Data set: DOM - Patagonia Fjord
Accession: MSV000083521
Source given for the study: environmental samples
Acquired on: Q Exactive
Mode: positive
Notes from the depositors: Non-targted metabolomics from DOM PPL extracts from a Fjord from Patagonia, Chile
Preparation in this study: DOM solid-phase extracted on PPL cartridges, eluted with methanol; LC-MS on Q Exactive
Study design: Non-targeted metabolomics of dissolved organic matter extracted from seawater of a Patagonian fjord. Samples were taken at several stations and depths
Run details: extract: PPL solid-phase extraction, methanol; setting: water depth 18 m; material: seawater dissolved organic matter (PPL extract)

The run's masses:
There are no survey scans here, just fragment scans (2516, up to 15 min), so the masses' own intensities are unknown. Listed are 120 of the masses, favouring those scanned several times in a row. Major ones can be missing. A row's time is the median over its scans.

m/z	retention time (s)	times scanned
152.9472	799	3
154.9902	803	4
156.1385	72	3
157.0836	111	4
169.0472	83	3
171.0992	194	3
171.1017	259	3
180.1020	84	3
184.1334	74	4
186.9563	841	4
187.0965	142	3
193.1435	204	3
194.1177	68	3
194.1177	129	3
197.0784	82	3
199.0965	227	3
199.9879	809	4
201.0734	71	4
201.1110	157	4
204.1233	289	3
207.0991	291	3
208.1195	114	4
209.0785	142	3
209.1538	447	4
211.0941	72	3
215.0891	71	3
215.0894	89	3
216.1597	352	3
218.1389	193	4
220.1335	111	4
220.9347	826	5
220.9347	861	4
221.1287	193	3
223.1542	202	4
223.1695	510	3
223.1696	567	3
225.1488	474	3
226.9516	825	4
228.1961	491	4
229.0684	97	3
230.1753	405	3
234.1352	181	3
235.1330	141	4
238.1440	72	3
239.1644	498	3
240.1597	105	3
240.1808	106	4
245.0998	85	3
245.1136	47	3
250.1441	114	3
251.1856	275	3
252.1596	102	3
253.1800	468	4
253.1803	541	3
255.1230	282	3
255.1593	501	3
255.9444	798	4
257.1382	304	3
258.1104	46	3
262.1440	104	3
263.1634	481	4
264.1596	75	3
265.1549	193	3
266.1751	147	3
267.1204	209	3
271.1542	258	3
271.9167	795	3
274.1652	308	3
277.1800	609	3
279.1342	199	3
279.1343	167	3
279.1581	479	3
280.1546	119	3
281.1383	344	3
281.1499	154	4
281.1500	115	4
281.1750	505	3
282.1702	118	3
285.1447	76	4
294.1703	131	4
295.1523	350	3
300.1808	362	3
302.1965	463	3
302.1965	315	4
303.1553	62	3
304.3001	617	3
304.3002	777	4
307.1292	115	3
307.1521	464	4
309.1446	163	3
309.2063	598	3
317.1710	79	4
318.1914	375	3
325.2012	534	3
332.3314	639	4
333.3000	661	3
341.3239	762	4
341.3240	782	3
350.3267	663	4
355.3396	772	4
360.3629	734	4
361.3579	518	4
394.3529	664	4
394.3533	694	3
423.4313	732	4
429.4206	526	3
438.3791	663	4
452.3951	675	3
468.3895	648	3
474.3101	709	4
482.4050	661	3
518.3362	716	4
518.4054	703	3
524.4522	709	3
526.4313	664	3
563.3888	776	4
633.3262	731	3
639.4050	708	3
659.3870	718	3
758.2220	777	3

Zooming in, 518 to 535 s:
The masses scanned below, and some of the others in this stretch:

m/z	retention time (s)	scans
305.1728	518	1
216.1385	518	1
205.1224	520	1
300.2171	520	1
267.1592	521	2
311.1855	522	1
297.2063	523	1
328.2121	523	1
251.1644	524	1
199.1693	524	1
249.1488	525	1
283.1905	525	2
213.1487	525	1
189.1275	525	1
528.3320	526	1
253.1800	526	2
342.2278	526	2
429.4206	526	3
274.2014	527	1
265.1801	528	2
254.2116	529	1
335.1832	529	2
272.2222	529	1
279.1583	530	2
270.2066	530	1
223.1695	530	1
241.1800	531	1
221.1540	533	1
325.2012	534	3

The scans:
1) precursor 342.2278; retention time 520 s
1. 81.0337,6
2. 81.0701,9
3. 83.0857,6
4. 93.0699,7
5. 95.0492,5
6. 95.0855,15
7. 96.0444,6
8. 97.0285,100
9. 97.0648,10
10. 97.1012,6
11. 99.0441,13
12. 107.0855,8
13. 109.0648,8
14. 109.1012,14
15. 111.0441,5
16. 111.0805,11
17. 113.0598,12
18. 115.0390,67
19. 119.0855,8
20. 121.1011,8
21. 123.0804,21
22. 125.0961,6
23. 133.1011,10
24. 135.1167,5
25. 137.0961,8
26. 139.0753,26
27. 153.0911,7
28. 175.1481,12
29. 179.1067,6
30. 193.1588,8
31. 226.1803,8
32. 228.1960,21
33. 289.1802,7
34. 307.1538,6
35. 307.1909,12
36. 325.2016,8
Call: Composition C18H32NO5+; not identified further. Estimated probability 0.97.
Peak formulas, by exact mass:
- 81.0337: C5H5O+
- 81.0701: C6H9+
- 83.0857: C6H11+
- 93.0699: C7H9+
- 95.0492: C6H7O+
- 95.0855: C7H11+
- 97.0285: C5H5O2+
- 97.0648: C6H9O+
- 97.1012: C7H13+
- 99.0441: C5H7O2+
- 107.0855: C8H11+
- 109.0648: C7H9O+
- 109.1012: C8H13+
- 111.0441: C6H7O2+
- 111.0805: C7H11O+
- 113.0598: C6H9O2+
- 115.0390: C5H7O3+
- 119.0855: C9H11+
- 125.0961: C8H13O+
- 135.1167: C10H15+
- 137.0961: C9H13O+
- 139.0753: C8H11O2+
- 153.0911: C9H13O2+ (loss of C9H19NO3)
- 175.1481: C13H19+ (loss of C5H13NO5)
- 179.1067: C11H15O2+ (loss of C7H17NO3)
- 193.1588: C13H21O+ (loss of C5H11NO4)
- 226.1803: C13H24NO2+ (loss of C5H8O3)
- 228.1960: C13H26NO2+ (loss of C5H6O3)
- 289.1802: C18H25O3+ (loss of 2 H2O + NH3)
- 307.1909: C18H27O4+ (loss of H2O + NH3)
- 325.2016: C18H29O5+ (loss of NH3)

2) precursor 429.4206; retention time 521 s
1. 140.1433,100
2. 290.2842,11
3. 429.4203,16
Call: C29H53N2+; most likely C29H52N2 as [M+H]+. No structure assigned. Estimated probability 0.97.
Ranked candidates for C29H52N2 [M+H]+:
- 43% CC(C)=CCNCCCCN(CC=C(C)C)CC1C(C)=CCC2C(C)(C)CCCC12C
- 57% none of these
Peak formulas, by exact mass:
- 140.1433: C9H18N+
- 290.2842: C20H36N+ (loss of C9H17N)
- 429.4203: C29H53N2+ precursor

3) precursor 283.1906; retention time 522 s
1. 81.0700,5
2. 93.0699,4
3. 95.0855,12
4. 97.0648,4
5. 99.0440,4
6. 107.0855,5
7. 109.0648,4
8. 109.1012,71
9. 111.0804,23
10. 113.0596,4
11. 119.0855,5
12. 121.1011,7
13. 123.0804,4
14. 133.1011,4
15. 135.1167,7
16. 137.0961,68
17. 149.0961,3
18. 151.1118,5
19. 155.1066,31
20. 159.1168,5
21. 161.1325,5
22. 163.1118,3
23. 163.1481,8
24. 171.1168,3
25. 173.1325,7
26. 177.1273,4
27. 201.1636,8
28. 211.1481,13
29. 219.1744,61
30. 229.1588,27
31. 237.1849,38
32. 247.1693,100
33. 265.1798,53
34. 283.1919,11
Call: Composition C16H27O4+; not identified further. Estimated probability 0.99.
Peak formulas, by exact mass:
- 81.0700: C6H9+
- 95.0855: C7H11+ (loss of C9H16O4)
- 97.0648: C6H9O+ (loss of C10H18O3)
- 107.0855: C8H11+ (loss of C8H16O4)
- 109.1012: C8H13+ (loss of C8H14O4)
- 111.0804: C7H11O+ (loss of C9H16O3)
- 119.0855: C9H11+ (loss of C7H16O4)
- 135.1167: C10H15+ (loss of C6H12O4)
- 137.0961: C9H13O+ (loss of C7H14O3)
- 151.1118: C10H15O+ (loss of C6H12O3)
- 155.1066: C9H15O2+ (loss of C7H12O2)
- 161.1325: C12H17+ (loss of C4H10O4)
- 163.1481: C12H19+ (loss of C4H8O4)
- 173.1325: C13H17+
- 177.1273: C12H17O+ (loss of C4H10O3)
- 201.1636: C15H21+
- 211.1481: C16H19+
- 219.1744: C15H23O+ (loss of CH2O2 + H2O)
- 229.1588: C16H21O+ (loss of 3 H2O)
- 237.1849: C15H25O2+ (loss of CH2O2)
- 247.1693: C16H23O2+ (loss of 2 H2O)
- 265.1798: C16H25O3+ (loss of H2O)
- 283.1919: C16H27O4+ precursor

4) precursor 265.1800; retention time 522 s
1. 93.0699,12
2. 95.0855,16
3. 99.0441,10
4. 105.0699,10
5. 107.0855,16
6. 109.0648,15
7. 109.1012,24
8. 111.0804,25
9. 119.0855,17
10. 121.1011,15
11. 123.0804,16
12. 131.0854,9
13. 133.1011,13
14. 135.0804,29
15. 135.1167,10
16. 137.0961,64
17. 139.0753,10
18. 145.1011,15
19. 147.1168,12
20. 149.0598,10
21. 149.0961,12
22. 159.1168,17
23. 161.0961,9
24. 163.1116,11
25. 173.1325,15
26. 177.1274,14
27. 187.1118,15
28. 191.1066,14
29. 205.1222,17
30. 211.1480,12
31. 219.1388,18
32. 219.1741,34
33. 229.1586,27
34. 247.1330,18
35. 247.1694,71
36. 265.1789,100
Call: Composition C16H25O3+; not identified further. Estimated probability 1.00.
Peak formulas, by exact mass:
- 93.0699: C7H9+ (loss of C9H16O3)
- 95.0855: C7H11+ (loss of C9H14O3)
- 99.0441: C5H7O2+ (loss of C11H18O)
- 105.0699: C8H9+ (loss of C8H16O3)
- 107.0855: C8H11+ (loss of C8H14O3)
- 109.0648: C7H9O+ (loss of C9H16O2)
- 109.1012: C8H13+ (loss of C8H12O3)
- 111.0804: C7H11O+ (loss of C9H14O2)
- 119.0855: C9H11+ (loss of C7H14O3)
- 131.0854: C10H11+ (loss of C6H14O3)
- 135.0804: C9H11O+ (loss of C7H14O2)
- 135.1167: C10H15+ (loss of C6H10O3)
- 137.0961: C9H13O+ (loss of C7H12O2)
- 139.0753: C8H11O2+ (loss of C8H14O)
- 145.1011: C11H13+ (loss of C5H12O3)
- 147.1168: C11H15+ (loss of C5H10O3)
- 149.0598: C9H9O2+ (loss of C7H16O)
- 149.0961: C10H13O+ (loss of C6H12O2)
- 159.1168: C12H15+ (loss of C4H10O3)
- 161.0961: C11H13O+ (loss of C5H12O2)
- 163.1116: C11H15O+ (loss of C5H10O2)
- 173.1325: C13H17+ (loss of C3H8O3)
- 177.1274: C12H17O+ (loss of C4H8O2)
- 187.1118: C13H15O+
- 191.1066: C12H15O2+ (loss of C4H10O)
- 205.1222: C13H17O2+ (loss of C3H8O)
- 211.1480: C16H19+ (loss of 3 H2O)
- 219.1388: C14H19O2+ (loss of C2H6O)
- 219.1741: C15H23O+ (loss of CH2O2)
- 229.1586: C16H21O+ (loss of 2 H2O)
- 247.1694: C16H23O2+ (loss of H2O)
- 265.1789: C16H25O3+ precursor

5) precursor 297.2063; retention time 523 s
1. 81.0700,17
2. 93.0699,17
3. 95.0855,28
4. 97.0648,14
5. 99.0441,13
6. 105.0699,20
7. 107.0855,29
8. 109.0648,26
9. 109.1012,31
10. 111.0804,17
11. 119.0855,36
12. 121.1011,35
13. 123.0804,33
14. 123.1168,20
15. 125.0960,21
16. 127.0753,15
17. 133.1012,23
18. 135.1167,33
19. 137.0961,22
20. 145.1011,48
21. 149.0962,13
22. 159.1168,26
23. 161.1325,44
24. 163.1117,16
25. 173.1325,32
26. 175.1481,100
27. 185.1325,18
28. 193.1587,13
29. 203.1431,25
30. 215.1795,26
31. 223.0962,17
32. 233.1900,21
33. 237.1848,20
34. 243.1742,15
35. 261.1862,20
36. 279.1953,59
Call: Composition C17H29O4+; not identified further. Estimated probability 0.97.
Peak formulas, by exact mass:
- 81.0700: C6H9+
- 93.0699: C7H9+
- 95.0855: C7H11+
- 97.0648: C6H9O+
- 99.0441: C5H7O2+ (loss of C12H22O2)
- 105.0699: C8H9+ (loss of C9H20O4)
- 107.0855: C8H11+ (loss of C9H18O4)
- 109.0648: C7H9O+ (loss of C10H20O3)
- 109.1012: C8H13+ (loss of C9H16O4)
- 111.0804: C7H11O+ (loss of C10H18O3)
- 119.0855: C9H11+ (loss of C8H18O4)
- 123.1168: C9H15+ (loss of C8H14O4)
- 125.0960: C8H13O+ (loss of C9H16O3)
- 127.0753: C7H11O2+ (loss of C10H18O2)
- 135.1167: C10H15+ (loss of C7H14O4)
- 137.0961: C9H13O+ (loss of C8H16O3)
- 145.1011: C11H13+
- 149.0962: C10H13O+ (loss of C7H16O3)
- 159.1168: C12H15+
- 161.1325: C12H17+ (loss of C5H12O4)
- 163.1117: C11H15O+ (loss of C6H14O3)
- 175.1481: C13H19+ (loss of C4H10O4)
- 185.1325: C14H17+
- 193.1587: C13H21O+ (loss of C4H8O3)
- 203.1431: C14H19O+
- 215.1795: C16H23+
- 233.1900: C16H25O+ (loss of CH2O2 + H2O)
- 237.1848: C15H25O2+ (loss of C2H4O2)
- 243.1742: C17H23O+ (loss of 3 H2O)
- 279.1953: C17H27O3+ (loss of H2O)

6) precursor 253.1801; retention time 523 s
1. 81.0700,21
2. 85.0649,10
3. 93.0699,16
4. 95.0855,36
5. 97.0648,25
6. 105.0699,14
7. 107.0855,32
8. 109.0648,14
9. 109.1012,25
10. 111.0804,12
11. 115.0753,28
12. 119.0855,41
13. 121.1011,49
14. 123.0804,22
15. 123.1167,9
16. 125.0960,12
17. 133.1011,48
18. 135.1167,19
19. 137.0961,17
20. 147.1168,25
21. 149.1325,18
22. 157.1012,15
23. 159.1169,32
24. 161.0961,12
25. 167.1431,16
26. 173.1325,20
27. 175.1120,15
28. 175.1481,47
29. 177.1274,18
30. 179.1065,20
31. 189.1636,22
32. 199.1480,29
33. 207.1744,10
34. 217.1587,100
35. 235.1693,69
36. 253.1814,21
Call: Composition C15H25O3+; not identified further. Estimated probability 1.00.
Peak formulas, by exact mass:
- 81.0700: C6H9+ (loss of C9H16O3)
- 85.0649: C5H9O+ (loss of C10H16O2)
- 93.0699: C7H9+ (loss of C8H16O3)
- 95.0855: C7H11+ (loss of C8H14O3)
- 97.0648: C6H9O+ (loss of C9H16O2)
- 105.0699: C8H9+ (loss of C7H16O3)
- 107.0855: C8H11+ (loss of C7H14O3)
- 109.0648: C7H9O+ (loss of C8H16O2)
- 109.1012: C8H13+ (loss of C7H12O3)
- 111.0804: C7H11O+ (loss of C8H14O2)
- 115.0753: C6H11O2+ (loss of C9H14O)
- 119.0855: C9H11+ (loss of C6H14O3)
- 123.1167: C9H15+ (loss of C6H10O3)
- 125.0960: C8H13O+ (loss of C7H12O2)
- 135.1167: C10H15+ (loss of C5H10O3)
- 137.0961: C9H13O+ (loss of C6H12O2)
- 147.1168: C11H15+ (loss of C4H10O3)
- 149.1325: C11H17+ (loss of C4H8O3)
- 157.1012: C12H13+
- 159.1169: C12H15+
- 167.1431: C11H19O+ (loss of C4H6O2)
- 173.1325: C13H17+
- 175.1120: C12H15O+
- 175.1481: C13H19+ (loss of C2H6O3)
- 177.1274: C12H17O+ (loss of C3H8O2)
- 179.1065: C11H15O2+ (loss of C4H10O)
- 189.1636: C14H21+ (loss of CH2O2 + H2O)
- 199.1480: C15H19+ (loss of 3 H2O)
- 207.1744: C14H23O+ (loss of CH2O2)
- 217.1587: C15H21O+ (loss of 2 H2O)
- 235.1693: C15H23O2+ (loss of H2O)
- 253.1814: C15H25O3+ precursor

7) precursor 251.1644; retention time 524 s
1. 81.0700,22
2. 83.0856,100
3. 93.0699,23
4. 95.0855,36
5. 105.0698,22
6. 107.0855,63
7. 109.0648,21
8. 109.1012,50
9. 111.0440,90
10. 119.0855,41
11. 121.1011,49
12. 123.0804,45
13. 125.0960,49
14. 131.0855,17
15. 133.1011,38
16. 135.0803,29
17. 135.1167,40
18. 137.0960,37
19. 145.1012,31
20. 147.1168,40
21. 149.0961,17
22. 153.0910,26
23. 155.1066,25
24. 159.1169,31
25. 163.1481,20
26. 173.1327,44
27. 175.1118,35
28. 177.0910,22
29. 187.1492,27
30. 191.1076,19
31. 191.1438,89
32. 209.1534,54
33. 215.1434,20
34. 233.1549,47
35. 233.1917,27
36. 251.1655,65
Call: C15H23O3+; most likely C15H22O3 as [M+H]+. No structure assigned. Estimated probability 0.80.
Peak formulas, by exact mass:
- 81.0700: C6H9+ (loss of C9H14O3)
- 83.0856: C6H11+ (loss of C9H12O3)
- 93.0699: C7H9+ (loss of C8H14O3)
- 95.0855: C7H11+ (loss of C8H12O3)
- 105.0698: C8H9+ (loss of C7H14O3)
- 107.0855: C8H11+ (loss of C7H12O3)
- 109.0648: C7H9O+ (loss of C8H14O2)
- 109.1012: C8H13+ (loss of C7H10O3)
- 111.0440: C6H7O2+ (loss of C9H16O)
- 119.0855: C9H11+ (loss of C6H12O3)
- 125.0960: C8H13O+ (loss of C7H10O2)
- 131.0855: C10H11+ (loss of C5H12O3)
- 135.0803: C9H11O+ (loss of C6H12O2)
- 135.1167: C10H15+ (loss of C5H8O3)
- 137.0960: C9H13O+ (loss of C6H10O2)
- 145.1012: C11H13+ (loss of C4H10O3)
- 147.1168: C11H15+ (loss of C4H8O3)
- 149.0961: C10H13O+ (loss of C5H10O2)
- 153.0910: C9H13O2+ (loss of C6H10O)
- 155.1066: C9H15O2+ (loss of C6H8O)
- 159.1169: C12H15+ (loss of C3H8O3)
- 163.1481: C12H19+ (loss of C3H4O3)
- 173.1327: C13H17+ (loss of C2H6O3)
- 175.1118: C12H15O+ (loss of C3H8O2)
- 177.0910: C11H13O2+ (loss of C4H10O)
- 191.1076: C12H15O2+ (loss of C3H8O)
- 191.1438: C13H19O+ (loss of C2H4O2)
- 209.1534: C13H21O2+ (loss of C2H2O)
- 215.1434: C15H19O+ (loss of 2 H2O)
- 251.1655: C15H23O3+ precursor

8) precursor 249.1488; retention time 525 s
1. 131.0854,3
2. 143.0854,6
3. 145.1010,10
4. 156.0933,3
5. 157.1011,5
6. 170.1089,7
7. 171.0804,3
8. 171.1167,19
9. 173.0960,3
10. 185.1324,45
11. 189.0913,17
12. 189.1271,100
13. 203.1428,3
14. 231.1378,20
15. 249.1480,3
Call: Composition C15H21O3+; not identified further. Estimated probability 1.00.
Peak formulas, by exact mass:
- 143.0854: C11H11+ (loss of C4H10O3)
- 145.1010: C11H13+ (loss of C4H8O3)
- 157.1011: C12H13+ (loss of C3H8O3)
- 171.1167: C13H15+ (loss of C2H6O3)
- 185.1324: C14H17+ (loss of CH2O2 + H2O)
- 189.0913: C12H13O2+ (loss of C3H8O)
- 189.1271: C13H17O+ (loss of C2H4O2)
- 231.1378: C15H19O2+ (loss of H2O)
- 249.1480: C15H21O3+ precursor

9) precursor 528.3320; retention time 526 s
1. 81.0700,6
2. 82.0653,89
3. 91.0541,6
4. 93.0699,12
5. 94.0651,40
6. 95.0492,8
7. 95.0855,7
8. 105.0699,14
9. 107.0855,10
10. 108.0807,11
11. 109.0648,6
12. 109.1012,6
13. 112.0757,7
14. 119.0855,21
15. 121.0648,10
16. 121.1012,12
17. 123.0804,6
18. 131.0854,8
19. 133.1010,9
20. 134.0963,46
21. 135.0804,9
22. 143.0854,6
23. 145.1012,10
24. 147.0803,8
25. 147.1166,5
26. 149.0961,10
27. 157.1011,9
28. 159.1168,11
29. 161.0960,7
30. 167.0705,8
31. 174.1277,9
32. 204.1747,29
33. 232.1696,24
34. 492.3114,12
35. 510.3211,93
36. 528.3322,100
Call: Composition C31H46NO6+; not identified further. Estimated probability 0.98.
Peak formulas, by exact mass:
- 81.0700: C6H9+
- 82.0653: C5H8N+
- 91.0541: C7H7+
- 93.0699: C7H9+
- 94.0651: C6H8N+
- 95.0492: C6H7O+
- 95.0855: C7H11+
- 105.0699: C8H9+
- 107.0855: C8H11+
- 108.0807: C7H10N+
- 109.0648: C7H9O+
- 109.1012: C8H13+
- 112.0757: C6H10NO+
- 119.0855: C9H11+
- 121.0648: C8H9O+
- 131.0854: C10H11+
- 134.0963: C9H12N+
- 135.0804: C9H11O+
- 143.0854: C11H11+
- 145.1012: C11H13+
- 147.0803: C10H11O+
- 147.1166: C11H15+
- 149.0961: C10H13O+
- 157.1011: C12H13+
- 159.1168: C12H15+
- 161.0960: C11H13O+
- 167.0705: C9H11O3+
- 174.1277: C12H16N+
- 204.1747: C14H22N+
- 232.1696: C15H22NO+
- 492.3114: C31H42NO4+ (loss of 2 H2O)
- 510.3211: C31H44NO5+ (loss of H2O)
- 528.3322: C31H46NO6+ precursor

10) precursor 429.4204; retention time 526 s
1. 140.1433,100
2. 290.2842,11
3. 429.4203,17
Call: C29H53N2+; most likely C29H52N2 as [M+H]+. No structure assigned. Estimated probability 0.97.
Ranked candidates for C29H52N2 [M+H]+:
- 43% CC(C)=CCNCCCCN(CC=C(C)C)CC1C(C)=CCC2C(C)(C)CCCC12C
- 57% none of these
Peak formulas, by exact mass:
- 140.1433: C9H18N+
- 290.2842: C20H36N+ (loss of C9H17N)
- 429.4203: C29H53N2+ precursor

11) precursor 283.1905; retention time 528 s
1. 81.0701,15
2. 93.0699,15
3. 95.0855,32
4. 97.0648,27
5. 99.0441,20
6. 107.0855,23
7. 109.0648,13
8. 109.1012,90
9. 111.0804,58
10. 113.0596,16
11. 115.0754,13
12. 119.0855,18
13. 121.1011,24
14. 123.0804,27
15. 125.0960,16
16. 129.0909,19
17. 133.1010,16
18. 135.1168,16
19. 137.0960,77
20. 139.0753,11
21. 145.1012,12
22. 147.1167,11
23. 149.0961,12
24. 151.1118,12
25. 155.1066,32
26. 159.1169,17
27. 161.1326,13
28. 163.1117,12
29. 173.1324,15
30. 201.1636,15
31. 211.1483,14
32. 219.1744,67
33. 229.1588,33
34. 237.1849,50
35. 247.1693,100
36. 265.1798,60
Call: Composition C16H27O4+; not identified further. Estimated probability 0.99.
Peak formulas, by exact mass:
- 81.0701: C6H9+
- 93.0699: C7H9+ (loss of C9H18O4)
- 95.0855: C7H11+ (loss of C9H16O4)
- 97.0648: C6H9O+ (loss of C10H18O3)
- 99.0441: C5H7O2+ (loss of C11H20O2)
- 107.0855: C8H11+ (loss of C8H16O4)
- 109.0648: C7H9O+ (loss of C9H18O3)
- 109.1012: C8H13+ (loss of C8H14O4)
- 111.0804: C7H11O+ (loss of C9H16O3)
- 113.0596: C6H9O2+ (loss of C10H18O2)
- 115.0754: C6H11O2+ (loss of C10H16O2)
- 119.0855: C9H11+ (loss of C7H16O4)
- 125.0960: C8H13O+ (loss of C8H14O3)
- 129.0909: C7H13O2+ (loss of C9H14O2)
- 135.1168: C10H15+ (loss of C6H12O4)
- 137.0960: C9H13O+ (loss of C7H14O3)
- 139.0753: C8H11O2+ (loss of C8H16O2)
- 145.1012: C11H13+
- 147.1167: C11H15+ (loss of C5H12O4)
- 149.0961: C10H13O+ (loss of C6H14O3)
- 151.1118: C10H15O+ (loss of C6H12O3)
- 155.1066: C9H15O2+ (loss of C7H12O2)
- 161.1326: C12H17+ (loss of C4H10O4)
- 163.1117: C11H15O+ (loss of C5H12O3)
- 173.1324: C13H17+
- 201.1636: C15H21+
- 211.1483: C16H19+
- 219.1744: C15H23O+ (loss of CH2O2 + H2O)
- 229.1588: C16H21O+ (loss of 3 H2O)
- 237.1849: C15H25O2+ (loss of CH2O2)
- 247.1693: C16H23O2+ (loss of 2 H2O)
- 265.1798: C16H25O3+ (loss of H2O)

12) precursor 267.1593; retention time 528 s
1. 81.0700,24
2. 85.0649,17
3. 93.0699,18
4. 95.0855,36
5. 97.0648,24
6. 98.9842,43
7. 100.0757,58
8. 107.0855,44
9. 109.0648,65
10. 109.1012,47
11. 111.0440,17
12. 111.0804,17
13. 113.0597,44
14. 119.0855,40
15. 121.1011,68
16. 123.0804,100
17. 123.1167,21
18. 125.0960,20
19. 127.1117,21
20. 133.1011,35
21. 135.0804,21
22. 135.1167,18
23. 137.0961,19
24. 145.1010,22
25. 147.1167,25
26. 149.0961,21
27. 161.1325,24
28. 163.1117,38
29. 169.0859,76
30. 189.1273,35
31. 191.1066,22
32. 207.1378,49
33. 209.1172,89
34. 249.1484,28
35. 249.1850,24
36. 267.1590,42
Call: Composition C15H23O4+; not identified further. Estimated probability 1.00.
Peak formulas, by exact mass:
- 81.0700: C6H9+ (loss of C9H14O4)
- 85.0649: C5H9O+ (loss of C10H14O3)
- 93.0699: C7H9+ (loss of C8H14O4)
- 95.0855: C7H11+ (loss of C8H12O4)
- 97.0648: C6H9O+ (loss of C9H14O3)
- 107.0855: C8H11+ (loss of C7H12O4)
- 109.0648: C7H9O+ (loss of C8H14O3)
- 109.1012: C8H13+ (loss of C7H10O4)
- 111.0440: C6H7O2+ (loss of C9H16O2)
- 111.0804: C7H11O+ (loss of C8H12O3)
- 113.0597: C6H9O2+ (loss of C9H14O2)
- 119.0855: C9H11+ (loss of C6H12O4)
- 123.1167: C9H15+ (loss of C6H8O4)
- 125.0960: C8H13O+ (loss of C7H10O3)
- 127.1117: C8H15O+ (loss of C7H8O3)
- 135.0804: C9H11O+ (loss of C6H12O3)
- 135.1167: C10H15+ (loss of C5H8O4)
- 137.0961: C9H13O+ (loss of C6H10O3)
- 145.1010: C11H13+ (loss of C4H10O4)
- 147.1167: C11H15+ (loss of C4H8O4)
- 149.0961: C10H13O+ (loss of C5H10O3)
- 161.1325: C12H17+ (loss of C3H6O4)
- 163.1117: C11H15O+ (loss of C4H8O3)
- 169.0859: C9H13O3+ (loss of C6H10O)
- 189.1273: C13H17O+ (loss of C2H6O3)
- 191.1066: C12H15O2+ (loss of C3H8O2)
- 207.1378: C13H19O2+ (loss of C2H4O2)
- 209.1172: C12H17O3+ (loss of C3H6O)
- 249.1484: C15H21O3+ (loss of H2O)
- 267.1590: C15H23O4+ precursor

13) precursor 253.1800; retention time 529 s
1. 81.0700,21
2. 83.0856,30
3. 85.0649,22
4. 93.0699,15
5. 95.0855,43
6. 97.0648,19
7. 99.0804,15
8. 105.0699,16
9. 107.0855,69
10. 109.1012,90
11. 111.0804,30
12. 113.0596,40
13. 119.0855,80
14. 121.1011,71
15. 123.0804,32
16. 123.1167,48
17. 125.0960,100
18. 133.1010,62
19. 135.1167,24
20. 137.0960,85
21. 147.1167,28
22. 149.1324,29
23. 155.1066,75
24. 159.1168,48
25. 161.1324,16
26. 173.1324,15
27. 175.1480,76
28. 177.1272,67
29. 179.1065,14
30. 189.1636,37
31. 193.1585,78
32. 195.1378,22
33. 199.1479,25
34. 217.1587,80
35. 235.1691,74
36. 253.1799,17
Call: Composition C15H25O3+; not identified further. Estimated probability 1.00.
Peak formulas, by exact mass:
- 81.0700: C6H9+ (loss of C9H16O3)
- 83.0856: C6H11+ (loss of C9H14O3)
- 85.0649: C5H9O+ (loss of C10H16O2)
- 93.0699: C7H9+ (loss of C8H16O3)
- 95.0855: C7H11+ (loss of C8H14O3)
- 97.0648: C6H9O+ (loss of C9H16O2)
- 99.0804: C6H11O+ (loss of C9H14O2)
- 105.0699: C8H9+ (loss of C7H16O3)
- 107.0855: C8H11+ (loss of C7H14O3)
- 109.1012: C8H13+ (loss of C7H12O3)
- 111.0804: C7H11O+ (loss of C8H14O2)
- 113.0596: C6H9O2+ (loss of C9H16O)
- 119.0855: C9H11+ (loss of C6H14O3)
- 123.1167: C9H15+ (loss of C6H10O3)
- 125.0960: C8H13O+ (loss of C7H12O2)
- 135.1167: C10H15+ (loss of C5H10O3)
- 137.0960: C9H13O+ (loss of C6H12O2)
- 147.1167: C11H15+ (loss of C4H10O3)
- 149.1324: C11H17+ (loss of C4H8O3)
- 155.1066: C9H15O2+ (loss of C6H10O)
- 159.1168: C12H15+
- 161.1324: C12H17+ (loss of C3H8O3)
- 173.1324: C13H17+
- 175.1480: C13H19+ (loss of C2H6O3)
- 177.1272: C12H17O+ (loss of C3H8O2)
- 179.1065: C11H15O2+ (loss of C4H10O)
- 189.1636: C14H21+ (loss of CH2O2 + H2O)
- 193.1585: C13H21O+ (loss of C2H4O2)
- 195.1378: C12H19O2+ (loss of C3H6O)
- 199.1479: C15H19+ (loss of 3 H2O)
- 217.1587: C15H21O+ (loss of 2 H2O)
- 235.1691: C15H23O2+ (loss of H2O)
- 253.1799: C15H25O3+ precursor

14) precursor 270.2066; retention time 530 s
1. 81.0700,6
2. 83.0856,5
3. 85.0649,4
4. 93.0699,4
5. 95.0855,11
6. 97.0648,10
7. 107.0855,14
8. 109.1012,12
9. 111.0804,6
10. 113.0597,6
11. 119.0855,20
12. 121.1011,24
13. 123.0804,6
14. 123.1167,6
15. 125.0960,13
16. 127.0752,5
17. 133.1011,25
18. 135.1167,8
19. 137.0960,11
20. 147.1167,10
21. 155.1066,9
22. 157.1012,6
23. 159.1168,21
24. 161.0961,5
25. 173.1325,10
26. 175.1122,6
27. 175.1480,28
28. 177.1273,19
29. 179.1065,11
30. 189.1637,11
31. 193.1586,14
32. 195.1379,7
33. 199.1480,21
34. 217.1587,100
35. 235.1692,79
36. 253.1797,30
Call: C15H28NO3+; most likely C15H24O3 as [M+NH4]+. No structure assigned. Estimated probability 1.00.
Peak formulas, by exact mass:
- 81.0700: C6H9+ (loss of C9H19NO3)
- 83.0856: C6H11+ (loss of C9H17NO3)
- 85.0649: C5H9O+ (loss of C10H19NO2)
- 93.0699: C7H9+ (loss of C8H19NO3)
- 95.0855: C7H11+ (loss of C8H17NO3)
- 97.0648: C6H9O+ (loss of C9H19NO2)
- 107.0855: C8H11+ (loss of C7H17NO3)
- 109.1012: C8H13+ (loss of C7H15NO3)
- 111.0804: C7H11O+ (loss of C8H17NO2)
- 113.0597: C6H9O2+ (loss of C9H19NO)
- 119.0855: C9H11+
- 123.1167: C9H15+ (loss of C6H13NO3)
- 125.0960: C8H13O+ (loss of C7H15NO2)
- 127.0752: C7H11O2+ (loss of C8H17NO)
- 135.1167: C10H15+ (loss of C5H13NO3)
- 137.0960: C9H13O+ (loss of C6H15NO2)
- 147.1167: C11H15+
- 155.1066: C9H15O2+ (loss of C6H13NO)
- 157.1012: C12H13+
- 159.1168: C12H15+
- 173.1325: C13H17+
- 175.1122: C12H15O+
- 175.1480: C13H19+
- 177.1273: C12H17O+
- 189.1637: C14H21+
- 193.1586: C13H21O+ (loss of C2H7NO2)
- 195.1379: C12H19O2+ (loss of C3H9NO)
- 199.1480: C15H19+
- 217.1587: C15H21O+ (loss of 2 H2O + NH3)
- 235.1692: C15H23O2+ (loss of H2O + NH3)
- 253.1797: C15H25O3+ (loss of NH3)

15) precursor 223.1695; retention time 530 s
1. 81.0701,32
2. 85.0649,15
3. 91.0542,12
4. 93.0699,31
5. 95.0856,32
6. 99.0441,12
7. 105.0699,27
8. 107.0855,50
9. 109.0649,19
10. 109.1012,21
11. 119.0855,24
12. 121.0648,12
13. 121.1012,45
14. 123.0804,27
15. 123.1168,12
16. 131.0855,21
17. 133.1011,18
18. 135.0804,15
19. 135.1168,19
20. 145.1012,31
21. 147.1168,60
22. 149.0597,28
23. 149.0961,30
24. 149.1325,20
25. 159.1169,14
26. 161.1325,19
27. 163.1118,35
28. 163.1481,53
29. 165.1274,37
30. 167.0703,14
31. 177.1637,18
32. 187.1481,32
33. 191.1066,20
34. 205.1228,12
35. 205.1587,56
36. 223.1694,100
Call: Composition C14H23O2+; not identified further. Estimated probability 1.00.
Peak formulas, by exact mass:
- 81.0701: C6H9+ (loss of C8H14O2)
- 85.0649: C5H9O+ (loss of C9H14O)
- 91.0542: C7H7+ (loss of C7H16O2)
- 93.0699: C7H9+ (loss of C7H14O2)
- 95.0856: C7H11+ (loss of C7H12O2)
- 99.0441: C5H7O2+ (loss of C9H16)
- 105.0699: C8H9+ (loss of C6H14O2)
- 107.0855: C8H11+ (loss of C6H12O2)
- 109.0649: C7H9O+ (loss of C7H14O)
- 109.1012: C8H13+ (loss of C6H10O2)
- 119.0855: C9H11+ (loss of C5H12O2)
- 121.0648: C8H9O+ (loss of C6H14O)
- 123.1168: C9H15+ (loss of C5H8O2)
- 135.0804: C9H11O+ (loss of C5H12O)
- 135.1168: C10H15+ (loss of C4H8O2)
- 145.1012: C11H13+
- 147.1168: C11H15+ (loss of C3H8O2)
- 149.0961: C10H13O+ (loss of C4H10O)
- 149.1325: C11H17+ (loss of C3H6O2)
- 159.1169: C12H15+
- 161.1325: C12H17+ (loss of C2H6O2)
- 163.1118: C11H15O+ (loss of C3H8O)
- 163.1481: C12H19+ (loss of C2H4O2)
- 165.1274: C11H17O+ (loss of C3H6O)
- 177.1637: C13H21+ (loss of CH2O2)
- 187.1481: C14H19+ (loss of 2 H2O)
- 205.1587: C14H21O+ (loss of H2O)
- 223.1694: C14H23O2+ precursor

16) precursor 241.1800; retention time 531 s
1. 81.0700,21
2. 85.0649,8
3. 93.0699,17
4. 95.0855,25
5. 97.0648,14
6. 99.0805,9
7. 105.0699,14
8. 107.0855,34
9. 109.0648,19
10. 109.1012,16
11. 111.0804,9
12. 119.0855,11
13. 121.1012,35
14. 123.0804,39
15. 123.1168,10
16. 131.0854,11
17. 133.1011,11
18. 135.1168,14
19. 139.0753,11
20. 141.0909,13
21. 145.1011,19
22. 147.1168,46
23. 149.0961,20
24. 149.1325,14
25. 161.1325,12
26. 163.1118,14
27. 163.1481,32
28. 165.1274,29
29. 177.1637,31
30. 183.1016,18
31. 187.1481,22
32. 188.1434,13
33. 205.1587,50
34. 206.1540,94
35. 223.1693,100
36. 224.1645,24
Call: C14H25O3+; most likely C14H24O3 as [M+H]+. No structure assigned. Estimated probability 0.91.
Peak formulas, by exact mass:
- 81.0700: C6H9+ (loss of C8H16O3)
- 85.0649: C5H9O+ (loss of C9H16O2)
- 93.0699: C7H9+ (loss of C7H16O3)
- 95.0855: C7H11+ (loss of C7H14O3)
- 97.0648: C6H9O+ (loss of C8H16O2)
- 99.0805: C6H11O+ (loss of C8H14O2)
- 105.0699: C8H9+
- 107.0855: C8H11+ (loss of C6H14O3)
- 109.0648: C7H9O+ (loss of C7H16O2)
- 109.1012: C8H13+ (loss of C6H12O3)
- 111.0804: C7H11O+ (loss of C7H14O2)
- 119.0855: C9H11+
- 123.1168: C9H15+ (loss of C5H10O3)
- 131.0854: C10H11+
- 135.1168: C10H15+ (loss of C4H10O3)
- 139.0753: C8H11O2+ (loss of C6H14O)
- 141.0909: C8H13O2+ (loss of C6H12O)
- 145.1011: C11H13+
- 147.1168: C11H15+
- 149.1325: C11H17+ (loss of C3H8O3)
- 161.1325: C12H17+
- 163.1118: C11H15O+
- 163.1481: C12H19+ (loss of C2H6O3)
- 165.1274: C11H17O+ (loss of C3H8O2)
- 177.1637: C13H21+ (loss of CH2O2 + H2O)
- 183.1016: C10H15O3+ (loss of C4H10)
- 187.1481: C14H19+ (loss of 3 H2O)
- 205.1587: C14H21O+ (loss of 2 H2O)
- 223.1693: C14H23O2+ (loss of H2O)

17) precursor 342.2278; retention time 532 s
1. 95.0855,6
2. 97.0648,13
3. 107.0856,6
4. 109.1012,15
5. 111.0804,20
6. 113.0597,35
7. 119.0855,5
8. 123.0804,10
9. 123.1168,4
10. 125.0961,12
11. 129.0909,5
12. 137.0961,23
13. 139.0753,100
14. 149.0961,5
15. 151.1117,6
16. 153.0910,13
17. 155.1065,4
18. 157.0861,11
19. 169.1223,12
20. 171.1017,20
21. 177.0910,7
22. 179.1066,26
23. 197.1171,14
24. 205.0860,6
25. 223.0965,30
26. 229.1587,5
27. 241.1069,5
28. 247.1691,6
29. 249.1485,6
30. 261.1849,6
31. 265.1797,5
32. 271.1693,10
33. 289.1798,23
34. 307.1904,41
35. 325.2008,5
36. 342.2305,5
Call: Composition C18H32NO5+; not identified further. Estimated probability 1.00.
Peak formulas, by exact mass:
- 95.0855: C7H11+
- 97.0648: C6H9O+
- 107.0856: C8H11+
- 109.1012: C8H13+
- 111.0804: C7H11O+
- 113.0597: C6H9O2+
- 119.0855: C9H11+
- 123.1168: C9H15+
- 125.0961: C8H13O+
- 129.0909: C7H13O2+
- 137.0961: C9H13O+
- 139.0753: C8H11O2+
- 149.0961: C10H13O+ (loss of C8H19NO4)
- 151.1117: C10H15O+ (loss of C8H17NO4)
- 153.0910: C9H13O2+ (loss of C9H19NO3)
- 155.1065: C9H15O2+ (loss of C9H17NO3)
- 157.0861: C8H13O3+ (loss of C10H19NO2)
- 169.1223: C10H17O2+ (loss of C8H15NO3)
- 171.1017: C9H15O3+ (loss of C9H17NO2)
- 177.0910: C11H13O2+
- 179.1066: C11H15O2+ (loss of C7H17NO3)
- 197.1171: C11H17O3+ (loss of C7H15NO2)
- 229.1587: C16H21O+
- 241.1069: C12H17O5+ (loss of C6H15N)
- 247.1691: C16H23O2+
- 249.1485: C15H21O3+
- 261.1849: C17H25O2+
- 265.1797: C16H25O3+ (loss of C2H7NO2)
- 271.1693: C18H23O2+
- 289.1798: C18H25O3+ (loss of 2 H2O + NH3)
- 307.1904: C18H27O4+ (loss of H2O + NH3)
- 325.2008: C18H29O5+ (loss of NH3)
- 342.2305: C18H32NO5+ precursor

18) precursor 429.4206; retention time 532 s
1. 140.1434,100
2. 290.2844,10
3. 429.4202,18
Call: Composition C29H53N2+; not identified further. Estimated probability 0.99.
Peak formulas, by exact mass:
- 140.1434: C9H18N+
- 290.2844: C20H36N+ (loss of C9H17N)
- 429.4202: C29H53N2+ precursor

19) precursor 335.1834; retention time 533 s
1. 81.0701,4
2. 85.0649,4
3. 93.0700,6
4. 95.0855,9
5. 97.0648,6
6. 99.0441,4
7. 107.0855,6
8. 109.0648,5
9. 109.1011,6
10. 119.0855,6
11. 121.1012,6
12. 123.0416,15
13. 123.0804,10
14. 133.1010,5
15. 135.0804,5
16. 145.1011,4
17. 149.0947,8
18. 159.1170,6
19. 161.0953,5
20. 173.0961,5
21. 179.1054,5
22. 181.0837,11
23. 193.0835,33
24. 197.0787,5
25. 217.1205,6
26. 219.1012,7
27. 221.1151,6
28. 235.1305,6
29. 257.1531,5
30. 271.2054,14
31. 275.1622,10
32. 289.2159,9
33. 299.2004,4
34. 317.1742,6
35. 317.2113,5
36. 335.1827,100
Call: C17H28NaO5+; most likely C17H28O5 as [M+Na]+. No structure assigned. Estimated probability 0.89.
Peak formulas, by exact mass:
- 81.0701: C6H9+
- 85.0649: C5H9O+
- 93.0700: C7H9+
- 95.0855: C7H11+
- 97.0648: C6H9O+
- 99.0441: C5H7O2+
- 107.0855: C8H11+
- 109.0648: C7H9O+
- 109.1011: C8H13+
- 119.0855: C9H11+
- 123.0416: C5H8NaO2+
- 135.0804: C9H11O+
- 145.1011: C11H13+
- 159.1170: C12H15+
- 161.0953: C11H13O+
- 173.0961: C12H13O+
- 181.0837: C8H14NaO3+ (loss of C9H14O2)
- 193.0835: C9H14NaO3+ (loss of C8H14O2)
- 197.0787: C8H14NaO4+ (loss of C9H14O)
- 217.1205: C12H18NaO2+ (loss of C5H10O3)
- 221.1151: C11H18NaO3+ (loss of C6H10O2)
- 235.1305: C12H20NaO3+ (loss of C5H8O2)
- 257.1531: C17H21O2+
- 275.1622: C15H24NaO3+ (loss of C2H4O2)
- 335.1827: C17H28NaO5+ precursor

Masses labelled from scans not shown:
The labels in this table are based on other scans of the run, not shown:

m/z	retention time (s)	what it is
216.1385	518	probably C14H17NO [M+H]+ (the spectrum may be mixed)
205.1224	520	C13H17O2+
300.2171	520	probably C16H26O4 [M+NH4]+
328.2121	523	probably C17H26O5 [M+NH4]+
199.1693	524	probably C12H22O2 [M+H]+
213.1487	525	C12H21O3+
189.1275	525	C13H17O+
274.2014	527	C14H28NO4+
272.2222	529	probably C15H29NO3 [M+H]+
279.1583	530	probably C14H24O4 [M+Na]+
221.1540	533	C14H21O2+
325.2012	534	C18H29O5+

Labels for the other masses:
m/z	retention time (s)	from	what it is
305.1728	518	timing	probably [M+Na]+ of the molecule that gives 300.2171 (C16H26O4)
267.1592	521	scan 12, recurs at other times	C15H23O4+ (perhaps background, or a peak's tail)
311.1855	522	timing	probably [M+H]+ of the molecule that gives 328.2121 (C17H26O5)
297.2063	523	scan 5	C17H29O4+
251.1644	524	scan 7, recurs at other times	probably C15H22O3 [M+H]+ (perhaps background, or a peak's tail)
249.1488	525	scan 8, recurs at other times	C15H21O3+ (perhaps background, or a peak's tail)
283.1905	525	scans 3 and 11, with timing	probably [M+H]+ of the molecule that gives 300.2171 (C16H26O4)
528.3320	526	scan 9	C31H46NO6+
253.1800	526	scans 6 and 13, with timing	probably [M+H]+ of the molecule that gives 270.2066 (C15H24O3)
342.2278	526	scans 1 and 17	C18H32NO5+
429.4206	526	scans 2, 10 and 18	probably C29H52N2 [M+H]+
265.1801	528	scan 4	C16H25O3+
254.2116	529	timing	probably [M+H-H2O]+ of the molecule that gives 272.2222 (C15H29NO3)
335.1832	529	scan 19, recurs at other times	probably C17H28O5 [M+Na]+ (perhaps background, or a peak's tail)
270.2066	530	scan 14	probably C15H24O3 [M+NH4]+
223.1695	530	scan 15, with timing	probably [M+H-H2O]+ of the molecule that gives 241.1800 (C14H24O3)
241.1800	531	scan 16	probably C14H24O3 [M+H]+

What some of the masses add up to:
- At 520 s, 3 masses probably come from one molecule, C16H26O4: 300.2171 [M+NH4]+, 283.1905 [M+H]+ and 305.1728 [M+Na]+.
- At 523 s, 2 masses probably come from one molecule, C17H26O5: 328.2121 [M+NH4]+ and 311.1855 [M+H]+.
- At 529 s, 2 masses probably come from one molecule, C15H29NO3: 272.2222 [M+H]+ and 254.2116 [M+H-H2O]+.
- At 530 s, 2 masses probably come from one molecule, C15H24O3: 270.2066 [M+NH4]+ and 253.1800 [M+H]+.
- At 531 s, 2 masses probably come from one molecule, C14H24O3: 241.1800 [M+H]+ and 223.1695 [M+H-H2O]+.